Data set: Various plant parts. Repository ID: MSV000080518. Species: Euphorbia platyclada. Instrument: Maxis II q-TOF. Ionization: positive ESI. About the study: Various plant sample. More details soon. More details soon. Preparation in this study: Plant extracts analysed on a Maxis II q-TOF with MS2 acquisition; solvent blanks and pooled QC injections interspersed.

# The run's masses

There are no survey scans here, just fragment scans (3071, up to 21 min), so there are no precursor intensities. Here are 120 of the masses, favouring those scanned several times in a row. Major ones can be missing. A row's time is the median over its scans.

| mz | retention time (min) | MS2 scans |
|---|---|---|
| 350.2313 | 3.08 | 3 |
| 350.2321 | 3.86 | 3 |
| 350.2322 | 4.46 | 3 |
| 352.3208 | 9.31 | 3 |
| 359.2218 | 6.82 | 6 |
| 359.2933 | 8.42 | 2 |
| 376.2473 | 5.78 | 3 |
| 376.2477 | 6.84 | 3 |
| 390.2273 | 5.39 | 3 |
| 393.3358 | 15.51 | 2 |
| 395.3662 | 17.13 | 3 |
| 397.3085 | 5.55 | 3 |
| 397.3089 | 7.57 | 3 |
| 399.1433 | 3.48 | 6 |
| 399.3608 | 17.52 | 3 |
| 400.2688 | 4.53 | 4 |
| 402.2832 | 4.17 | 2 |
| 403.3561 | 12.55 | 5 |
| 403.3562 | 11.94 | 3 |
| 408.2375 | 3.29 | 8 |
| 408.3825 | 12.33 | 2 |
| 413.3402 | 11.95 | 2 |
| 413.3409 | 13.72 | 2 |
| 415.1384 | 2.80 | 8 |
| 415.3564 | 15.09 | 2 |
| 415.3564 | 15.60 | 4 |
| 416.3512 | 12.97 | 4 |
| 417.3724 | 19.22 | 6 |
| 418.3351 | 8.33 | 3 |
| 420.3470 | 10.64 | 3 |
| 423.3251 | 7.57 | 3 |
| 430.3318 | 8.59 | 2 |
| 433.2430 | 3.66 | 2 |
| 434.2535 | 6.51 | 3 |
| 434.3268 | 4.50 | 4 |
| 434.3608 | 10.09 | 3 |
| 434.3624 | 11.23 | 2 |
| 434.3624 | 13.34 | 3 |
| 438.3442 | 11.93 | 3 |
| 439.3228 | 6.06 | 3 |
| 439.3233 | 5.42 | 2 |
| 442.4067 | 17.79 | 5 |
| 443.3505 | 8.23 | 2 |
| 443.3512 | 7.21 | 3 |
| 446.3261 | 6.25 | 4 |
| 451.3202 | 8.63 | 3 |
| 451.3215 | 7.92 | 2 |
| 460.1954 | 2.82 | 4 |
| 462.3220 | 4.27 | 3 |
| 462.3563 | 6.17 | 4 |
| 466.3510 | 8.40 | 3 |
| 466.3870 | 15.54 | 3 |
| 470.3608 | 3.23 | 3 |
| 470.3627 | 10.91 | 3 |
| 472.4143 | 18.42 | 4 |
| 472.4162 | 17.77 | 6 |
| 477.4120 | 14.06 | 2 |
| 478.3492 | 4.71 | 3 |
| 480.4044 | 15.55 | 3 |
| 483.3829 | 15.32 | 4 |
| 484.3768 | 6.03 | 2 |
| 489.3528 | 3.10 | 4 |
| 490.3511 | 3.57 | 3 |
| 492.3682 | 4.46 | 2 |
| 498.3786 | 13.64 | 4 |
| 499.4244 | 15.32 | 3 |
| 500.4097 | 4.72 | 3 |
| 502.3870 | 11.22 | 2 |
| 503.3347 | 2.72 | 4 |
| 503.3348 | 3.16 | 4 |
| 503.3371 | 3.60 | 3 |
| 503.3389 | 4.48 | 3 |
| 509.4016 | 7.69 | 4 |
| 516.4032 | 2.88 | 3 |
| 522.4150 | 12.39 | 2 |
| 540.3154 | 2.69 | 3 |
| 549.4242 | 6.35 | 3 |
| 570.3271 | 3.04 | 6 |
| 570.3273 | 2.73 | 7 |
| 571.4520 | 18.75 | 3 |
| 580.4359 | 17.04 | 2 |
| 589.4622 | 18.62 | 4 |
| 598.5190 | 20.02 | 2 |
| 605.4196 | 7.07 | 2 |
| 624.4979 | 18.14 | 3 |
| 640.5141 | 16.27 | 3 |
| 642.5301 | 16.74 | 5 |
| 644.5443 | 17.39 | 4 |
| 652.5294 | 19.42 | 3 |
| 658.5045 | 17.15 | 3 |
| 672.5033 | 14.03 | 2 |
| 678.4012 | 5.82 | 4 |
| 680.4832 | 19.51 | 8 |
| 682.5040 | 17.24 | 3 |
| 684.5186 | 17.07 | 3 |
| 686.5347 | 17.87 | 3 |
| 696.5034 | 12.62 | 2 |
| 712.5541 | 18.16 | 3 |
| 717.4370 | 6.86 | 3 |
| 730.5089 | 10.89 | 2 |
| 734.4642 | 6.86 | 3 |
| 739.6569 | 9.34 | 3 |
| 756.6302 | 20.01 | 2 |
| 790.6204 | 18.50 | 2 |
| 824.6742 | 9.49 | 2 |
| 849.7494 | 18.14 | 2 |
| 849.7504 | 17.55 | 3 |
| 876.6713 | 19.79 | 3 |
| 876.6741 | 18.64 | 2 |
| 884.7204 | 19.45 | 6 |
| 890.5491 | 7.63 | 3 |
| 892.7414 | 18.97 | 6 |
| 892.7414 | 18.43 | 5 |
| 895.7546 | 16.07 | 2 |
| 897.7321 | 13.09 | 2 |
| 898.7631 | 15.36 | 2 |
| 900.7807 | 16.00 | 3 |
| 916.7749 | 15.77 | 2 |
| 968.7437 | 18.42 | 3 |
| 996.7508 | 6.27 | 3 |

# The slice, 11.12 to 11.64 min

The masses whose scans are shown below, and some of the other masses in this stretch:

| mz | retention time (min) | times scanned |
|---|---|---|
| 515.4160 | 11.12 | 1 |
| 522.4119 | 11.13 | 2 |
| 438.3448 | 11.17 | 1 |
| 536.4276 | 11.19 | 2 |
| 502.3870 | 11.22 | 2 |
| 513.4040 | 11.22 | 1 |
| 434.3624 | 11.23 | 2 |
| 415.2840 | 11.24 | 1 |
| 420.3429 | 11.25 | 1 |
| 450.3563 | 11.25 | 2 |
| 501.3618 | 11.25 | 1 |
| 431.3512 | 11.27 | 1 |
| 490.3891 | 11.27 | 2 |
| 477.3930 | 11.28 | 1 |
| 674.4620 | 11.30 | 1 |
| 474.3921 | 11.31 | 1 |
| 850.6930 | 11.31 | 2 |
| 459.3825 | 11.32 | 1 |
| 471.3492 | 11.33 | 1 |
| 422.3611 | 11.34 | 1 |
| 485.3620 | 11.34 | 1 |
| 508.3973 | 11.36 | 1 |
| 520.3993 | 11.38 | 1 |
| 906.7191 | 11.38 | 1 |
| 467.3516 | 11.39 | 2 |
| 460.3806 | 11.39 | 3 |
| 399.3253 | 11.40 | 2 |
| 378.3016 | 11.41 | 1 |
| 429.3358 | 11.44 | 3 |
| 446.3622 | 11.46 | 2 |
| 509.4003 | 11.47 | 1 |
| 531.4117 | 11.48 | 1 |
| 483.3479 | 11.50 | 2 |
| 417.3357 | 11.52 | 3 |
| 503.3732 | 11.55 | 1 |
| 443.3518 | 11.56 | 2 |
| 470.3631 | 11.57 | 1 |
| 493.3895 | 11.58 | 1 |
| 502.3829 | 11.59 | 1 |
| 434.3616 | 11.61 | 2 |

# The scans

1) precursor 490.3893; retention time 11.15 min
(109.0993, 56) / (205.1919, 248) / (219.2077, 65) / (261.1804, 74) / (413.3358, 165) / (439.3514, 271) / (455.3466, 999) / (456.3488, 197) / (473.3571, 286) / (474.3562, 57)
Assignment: Tentative composition C30H52NO4+.
Peak assignments:
  109.0993: C8H13+
  219.2077: C16H27+
  413.3358: C28H45O2+
  455.3466: C30H47O3+
  473.3571: C30H49O4+
  474.3562: C29H48NO4+

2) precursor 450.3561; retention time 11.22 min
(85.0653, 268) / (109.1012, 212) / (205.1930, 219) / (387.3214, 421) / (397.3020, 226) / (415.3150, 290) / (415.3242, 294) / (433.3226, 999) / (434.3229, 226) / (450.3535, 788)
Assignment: Tentative composition C27H48NO4+.
Peak assignments:
  85.0653: C5H9O+
  109.1012: C8H13+
  387.3214: C26H43O2+
  415.3150: C27H43O3+
  415.3242: C27H43O3+
  434.3229: C26H44NO4+
  450.3535: precursor

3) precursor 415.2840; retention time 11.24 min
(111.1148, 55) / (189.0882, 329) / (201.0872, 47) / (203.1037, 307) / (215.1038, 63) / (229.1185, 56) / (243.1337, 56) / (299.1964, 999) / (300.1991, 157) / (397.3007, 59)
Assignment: Tentative composition C24H40NaO4+. Another ion of the same compound would help confirm this.
Peak assignments:
  111.1148: C8H15+
  189.0882: C10H14NaO2+
  201.0872: C11H14NaO2+
  203.1037: C11H16NaO2+
  229.1185: C13H18NaO2+
  243.1337: C14H20NaO2+
  299.1964: C18H28NaO2+

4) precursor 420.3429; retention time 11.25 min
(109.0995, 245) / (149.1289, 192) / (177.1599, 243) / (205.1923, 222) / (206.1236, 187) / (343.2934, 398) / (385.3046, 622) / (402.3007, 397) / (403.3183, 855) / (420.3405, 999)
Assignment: Neutral losses: NH3 to 403.3183, H2O + NH3 to 385.3046. Ranked ion formulas (unconfirmed): C21H46N3O5+, score 0.69; C24H47NNaO3+, score 0.15. Under C21H46N3O5+: assigned product ions: 403.3183 C21H43N2O5+, 385.3046 C21H41N2O4+, 343.2934 C19H39N2O3+, 109.0995 C8H13+. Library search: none.

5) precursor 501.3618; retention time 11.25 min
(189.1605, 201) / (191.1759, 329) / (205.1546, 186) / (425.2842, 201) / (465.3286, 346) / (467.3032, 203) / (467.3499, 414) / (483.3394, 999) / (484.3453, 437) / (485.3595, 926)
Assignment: Tentative composition C31H49O5+. Possibly formed in the source. Much of the strong signal is not assigned to this ion.

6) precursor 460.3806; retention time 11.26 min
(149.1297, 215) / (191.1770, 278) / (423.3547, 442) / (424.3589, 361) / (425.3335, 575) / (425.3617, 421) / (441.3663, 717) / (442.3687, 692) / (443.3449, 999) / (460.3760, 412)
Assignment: Tentative composition C29H50NO3+. Possibly formed in the source. Much of the strong signal is not assigned to this ion.

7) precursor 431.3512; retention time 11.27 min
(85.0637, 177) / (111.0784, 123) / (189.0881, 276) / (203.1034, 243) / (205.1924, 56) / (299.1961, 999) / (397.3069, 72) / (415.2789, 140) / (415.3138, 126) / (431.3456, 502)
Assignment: Tentative composition C28H47O3+. This scan alone may not settle the call. Much of the strong signal is not assigned to this ion.

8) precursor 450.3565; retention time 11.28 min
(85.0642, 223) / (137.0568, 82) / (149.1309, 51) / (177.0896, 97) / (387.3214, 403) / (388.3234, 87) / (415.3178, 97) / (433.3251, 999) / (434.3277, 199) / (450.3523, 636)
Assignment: Tentative composition C27H48NO4+.

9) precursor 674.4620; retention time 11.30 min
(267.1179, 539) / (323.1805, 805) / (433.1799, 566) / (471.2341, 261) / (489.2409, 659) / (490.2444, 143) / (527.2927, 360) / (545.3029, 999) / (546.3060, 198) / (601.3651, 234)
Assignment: The ion is C39H64NO8+.

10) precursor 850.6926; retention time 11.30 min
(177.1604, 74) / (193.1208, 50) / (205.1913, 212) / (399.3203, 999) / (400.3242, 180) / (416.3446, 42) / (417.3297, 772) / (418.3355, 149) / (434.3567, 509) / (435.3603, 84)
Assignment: Ion C54H92NO6+, likely [2M+NH4]+ of C27H44O3; structure open. Another ion of the same compound would help confirm this.
Peak assignments:
  193.1208: C12H17O2+
  399.3203: C27H43O2+

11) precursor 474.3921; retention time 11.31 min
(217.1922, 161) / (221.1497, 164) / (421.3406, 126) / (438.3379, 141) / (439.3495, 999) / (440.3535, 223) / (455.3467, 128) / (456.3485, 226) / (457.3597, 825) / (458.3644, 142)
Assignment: The ion is C30H52NO3+. This scan alone may not settle the call.

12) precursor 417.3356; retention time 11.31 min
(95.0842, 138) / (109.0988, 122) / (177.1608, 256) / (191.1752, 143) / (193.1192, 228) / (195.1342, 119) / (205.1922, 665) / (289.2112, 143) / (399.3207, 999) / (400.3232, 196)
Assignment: The ion is C27H45O3+. Much of the strong signal is not assigned to this ion.

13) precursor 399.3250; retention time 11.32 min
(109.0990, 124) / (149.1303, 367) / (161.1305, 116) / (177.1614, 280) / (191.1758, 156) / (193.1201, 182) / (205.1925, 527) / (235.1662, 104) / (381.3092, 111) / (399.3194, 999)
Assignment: Ranked ion formulas (unconfirmed): C22H43N2O4+, score 0.08. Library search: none.

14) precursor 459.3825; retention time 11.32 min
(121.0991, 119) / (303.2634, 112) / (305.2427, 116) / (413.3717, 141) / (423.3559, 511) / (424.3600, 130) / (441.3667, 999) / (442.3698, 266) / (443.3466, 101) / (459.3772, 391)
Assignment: The ion is C30H51O3+. Another ion of the same compound would help confirm this.

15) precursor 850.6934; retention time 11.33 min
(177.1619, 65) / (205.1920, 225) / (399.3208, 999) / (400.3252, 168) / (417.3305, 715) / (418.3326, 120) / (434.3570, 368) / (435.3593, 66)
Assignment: Ion C54H92NO6+, likely [2M+NH4]+ of C27H44O3; structure open. Another ion of the same compound would help confirm this.
Peak assignments:
  399.3208: C27H43O2+
  417.3305: C27H45O3+

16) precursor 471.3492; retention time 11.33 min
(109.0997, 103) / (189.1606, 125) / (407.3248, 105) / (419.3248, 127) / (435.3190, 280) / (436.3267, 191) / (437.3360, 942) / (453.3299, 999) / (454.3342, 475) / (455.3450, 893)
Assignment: The ion is C30H47O4+. This scan alone may not settle the call. Much of the strong signal is not assigned to this ion.

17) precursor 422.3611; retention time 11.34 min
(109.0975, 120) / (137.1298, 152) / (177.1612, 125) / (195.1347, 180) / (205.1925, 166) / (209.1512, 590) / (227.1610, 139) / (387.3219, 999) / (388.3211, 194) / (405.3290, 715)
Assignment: Neutral losses: H2O + NH3 to 387.3219. No confident formula. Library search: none.

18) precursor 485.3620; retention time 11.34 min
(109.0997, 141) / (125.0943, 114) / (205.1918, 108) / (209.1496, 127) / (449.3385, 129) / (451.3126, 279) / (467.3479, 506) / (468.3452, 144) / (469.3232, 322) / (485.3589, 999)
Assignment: Tentative composition C31H49O4+.

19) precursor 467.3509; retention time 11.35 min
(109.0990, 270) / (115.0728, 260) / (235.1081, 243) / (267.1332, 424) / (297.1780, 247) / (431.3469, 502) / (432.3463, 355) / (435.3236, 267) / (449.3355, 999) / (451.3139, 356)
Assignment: Neutral losses: CH4O to 435.3236. No confident formula. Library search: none.

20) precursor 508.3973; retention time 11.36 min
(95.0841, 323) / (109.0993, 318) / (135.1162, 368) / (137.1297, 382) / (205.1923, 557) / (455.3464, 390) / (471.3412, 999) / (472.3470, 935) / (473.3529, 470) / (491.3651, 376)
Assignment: Tentative composition C30H54NO5+. Another ion of the same compound would help confirm this. Much of the strong signal is not assigned to this ion.

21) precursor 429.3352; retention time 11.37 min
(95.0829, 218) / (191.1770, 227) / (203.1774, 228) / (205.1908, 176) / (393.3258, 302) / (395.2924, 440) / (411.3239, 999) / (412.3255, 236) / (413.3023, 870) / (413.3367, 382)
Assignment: Neutral losses: H2O to 411.3239. Ranked ion formulas (unconfirmed): C23H45N2O5+, score 0.22. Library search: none.

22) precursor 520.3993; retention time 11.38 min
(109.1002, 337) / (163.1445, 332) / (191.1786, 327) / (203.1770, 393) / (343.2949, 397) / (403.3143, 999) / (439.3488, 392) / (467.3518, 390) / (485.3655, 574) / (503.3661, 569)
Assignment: Tentative composition C31H54NO5+.
Peak assignments:
  109.1002: C8H13+
  343.2949: C24H39O+
  467.3518: C31H47O3+
  485.3655: C31H49O4+
  503.3661: C31H51O5+

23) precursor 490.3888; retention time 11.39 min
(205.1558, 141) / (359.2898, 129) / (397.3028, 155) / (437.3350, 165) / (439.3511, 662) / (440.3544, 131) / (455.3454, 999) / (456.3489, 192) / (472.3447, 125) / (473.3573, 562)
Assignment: Ion C30H52NO4+, likely [M+NH4]+ of C30H48O4; structure open.

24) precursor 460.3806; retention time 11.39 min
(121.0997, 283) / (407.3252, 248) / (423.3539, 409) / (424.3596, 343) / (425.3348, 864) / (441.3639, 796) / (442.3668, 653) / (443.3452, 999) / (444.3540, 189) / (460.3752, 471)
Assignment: Neutral losses: H2O to 442.3668, 2 H2O to 424.3596. No confident formula. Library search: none.

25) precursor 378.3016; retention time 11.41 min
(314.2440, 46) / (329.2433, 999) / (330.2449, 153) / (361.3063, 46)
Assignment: Ion C23H40NO3+, likely [M+NH4]+ of C23H36O3; structure open. This scan alone may not settle the call.
Peak assignments:
  314.2440: C21H32NO+
  329.2433: C22H33O2+

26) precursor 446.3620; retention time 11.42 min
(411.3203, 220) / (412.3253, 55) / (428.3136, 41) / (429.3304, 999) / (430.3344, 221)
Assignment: Ion C28H48NO3+, likely [M+NH4]+ of C28H44O3; structure open.
Peak assignments:
  411.3203: C28H43O2+
  429.3304: C28H45O3+

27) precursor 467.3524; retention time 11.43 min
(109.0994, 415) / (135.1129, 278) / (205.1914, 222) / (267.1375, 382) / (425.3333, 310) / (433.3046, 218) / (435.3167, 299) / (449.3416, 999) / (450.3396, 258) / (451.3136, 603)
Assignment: Neutral losses: H2O to 449.3416. Ranked ion formulas (unconfirmed): C26H47N2O5+, score 0.13. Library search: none.

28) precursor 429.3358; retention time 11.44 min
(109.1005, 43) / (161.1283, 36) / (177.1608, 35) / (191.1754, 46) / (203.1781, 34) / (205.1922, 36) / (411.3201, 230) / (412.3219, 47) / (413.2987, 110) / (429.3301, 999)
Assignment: Ion C28H45O3+, likely [M+H]+ of C28H44O3; structure open.
Peak assignments:
  109.1005: C8H13+
  411.3201: C28H43O2+

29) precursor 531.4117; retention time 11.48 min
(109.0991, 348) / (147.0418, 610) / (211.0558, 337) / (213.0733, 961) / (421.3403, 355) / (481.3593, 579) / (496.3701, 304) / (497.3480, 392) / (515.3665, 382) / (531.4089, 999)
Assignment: Neutral losses: H2O + NH3 to 496.3701. No confident formula. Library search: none.

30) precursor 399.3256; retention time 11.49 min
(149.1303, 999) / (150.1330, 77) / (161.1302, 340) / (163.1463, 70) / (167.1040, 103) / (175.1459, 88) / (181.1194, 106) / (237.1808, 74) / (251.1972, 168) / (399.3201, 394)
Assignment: Ion C27H43O2+, likely [M+H]+ of C27H42O2; structure open. This scan alone may not settle the call.
Peak assignments:
  163.1463: C12H19+
  175.1459: C13H19+
  251.1972: C16H27O2+
Candidates for C27H42O2 [M+H]+, with the chance of each:
  CC1(C)CCC23CCC4(C)C(CCC5C6(C)CCC(=O)C6CCC54C)C2C1OC3 (5%)
  C=C(C)C(=O)C(=O)CC(C)C1CCC2C3CCC4CCCCC4(C)C3CCC12C (3%)
  CC1C(=O)CCC2C1(C)CCC1C2(C)CCC2(C)CC(C)(C=CC=O)CCC12C (3%)
  not listed (89%)

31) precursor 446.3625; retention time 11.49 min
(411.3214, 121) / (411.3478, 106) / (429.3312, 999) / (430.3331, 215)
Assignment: Ion C28H48NO3+, likely [M+NH4]+ of C28H44O3; structure open.
Peak assignments:
  411.3214: C28H43O2+
  429.3312: C28H45O3+

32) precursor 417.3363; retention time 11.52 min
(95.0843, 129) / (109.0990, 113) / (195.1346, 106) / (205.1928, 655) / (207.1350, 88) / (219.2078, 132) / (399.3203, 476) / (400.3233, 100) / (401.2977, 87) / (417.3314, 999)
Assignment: The ion is C27H45O3+.
Peak assignments:
  95.0843: C7H11+
  219.2078: C16H27+
  399.3203: C27H43O2+
  417.3314: precursor

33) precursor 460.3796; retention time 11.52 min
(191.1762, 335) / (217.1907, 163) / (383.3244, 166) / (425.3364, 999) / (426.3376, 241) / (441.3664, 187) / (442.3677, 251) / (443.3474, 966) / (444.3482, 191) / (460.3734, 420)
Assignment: Tentative composition C29H50NO3+. Possibly formed in the source.
Peak assignments:
  425.3364: C29H45O2+
  442.3677: C29H48NO2+
  443.3474: C29H47O3+
  460.3734: precursor

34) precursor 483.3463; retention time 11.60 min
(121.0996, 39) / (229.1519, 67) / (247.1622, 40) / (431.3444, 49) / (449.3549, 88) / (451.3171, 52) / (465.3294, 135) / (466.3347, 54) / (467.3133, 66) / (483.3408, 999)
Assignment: Tentative composition C29H48NaO4+. Another ion of the same compound would help confirm this.
Peak assignments:
  451.3171: C28H44NaO3+
  465.3294: C29H46NaO3+
  467.3133: C28H44NaO4+
  483.3408: precursor

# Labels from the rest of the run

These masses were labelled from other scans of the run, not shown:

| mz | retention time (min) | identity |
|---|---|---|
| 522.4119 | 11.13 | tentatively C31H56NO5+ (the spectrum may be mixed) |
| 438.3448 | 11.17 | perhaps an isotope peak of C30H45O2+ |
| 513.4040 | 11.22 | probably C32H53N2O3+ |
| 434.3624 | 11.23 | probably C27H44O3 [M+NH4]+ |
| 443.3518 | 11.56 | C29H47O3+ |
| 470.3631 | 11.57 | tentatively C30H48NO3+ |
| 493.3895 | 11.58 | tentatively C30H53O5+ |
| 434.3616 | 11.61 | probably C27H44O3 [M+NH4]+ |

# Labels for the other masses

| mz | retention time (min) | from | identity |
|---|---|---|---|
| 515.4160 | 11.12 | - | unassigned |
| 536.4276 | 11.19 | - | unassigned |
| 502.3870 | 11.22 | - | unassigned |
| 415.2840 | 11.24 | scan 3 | tentatively C24H40NaO4+ |
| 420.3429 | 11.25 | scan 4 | unassigned |
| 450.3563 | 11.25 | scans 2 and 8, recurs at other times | tentatively C27H48NO4+ (perhaps background, or a peak's tail) |
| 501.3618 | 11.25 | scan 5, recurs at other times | tentatively C31H49O5+ (the spectrum may be mixed) (perhaps background, or a peak's tail) |
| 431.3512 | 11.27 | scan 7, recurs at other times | tentatively C28H47O3+ (the spectrum may be mixed) (perhaps background, or a peak's tail) |
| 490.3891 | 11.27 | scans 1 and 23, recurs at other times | probably C30H48O4 [M+NH4]+ (perhaps background, or a peak's tail) |
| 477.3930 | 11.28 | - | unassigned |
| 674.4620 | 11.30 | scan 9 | probably C39H64NO8+ |
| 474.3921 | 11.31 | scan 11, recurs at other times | probably C30H52NO3+ (perhaps background, or a peak's tail) |
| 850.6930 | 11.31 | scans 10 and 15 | probably C27H44O3 [2M+NH4]+ |
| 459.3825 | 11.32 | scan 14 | probably C30H51O3+ |
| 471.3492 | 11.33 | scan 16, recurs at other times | probably C30H47O4+ (the spectrum may be mixed) (perhaps background, or a peak's tail) |
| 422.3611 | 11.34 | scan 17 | unassigned |
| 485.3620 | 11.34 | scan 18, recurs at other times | tentatively C31H49O4+ (perhaps background, or a peak's tail) |
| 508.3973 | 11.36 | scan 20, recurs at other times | tentatively C30H54NO5+ (the spectrum may be mixed) (perhaps background, or a peak's tail) |
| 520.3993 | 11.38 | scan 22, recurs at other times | tentatively C31H54NO5+ (perhaps background, or a peak's tail) |
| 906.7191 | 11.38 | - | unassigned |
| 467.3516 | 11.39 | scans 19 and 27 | unassigned |
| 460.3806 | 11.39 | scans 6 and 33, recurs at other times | tentatively C29H50NO3+ (the spectrum may be mixed) (perhaps background, or a peak's tail) |
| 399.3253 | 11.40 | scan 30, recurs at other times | probably C27H42O2 [M+H]+ (perhaps background, or a peak's tail) |
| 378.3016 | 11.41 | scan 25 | probably C23H36O3 [M+NH4]+ |
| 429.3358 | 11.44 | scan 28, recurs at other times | probably C28H44O3 [M+H]+ (perhaps background, or a peak's tail) |
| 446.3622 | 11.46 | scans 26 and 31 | probably C28H44O3 [M+NH4]+ |
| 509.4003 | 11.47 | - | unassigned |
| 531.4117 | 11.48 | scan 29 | unassigned |
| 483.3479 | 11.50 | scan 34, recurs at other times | tentatively C29H48NaO4+ (perhaps background, or a peak's tail) |
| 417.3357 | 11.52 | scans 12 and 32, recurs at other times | probably C27H45O3+ (the spectrum may be mixed) (perhaps background, or a peak's tail) |
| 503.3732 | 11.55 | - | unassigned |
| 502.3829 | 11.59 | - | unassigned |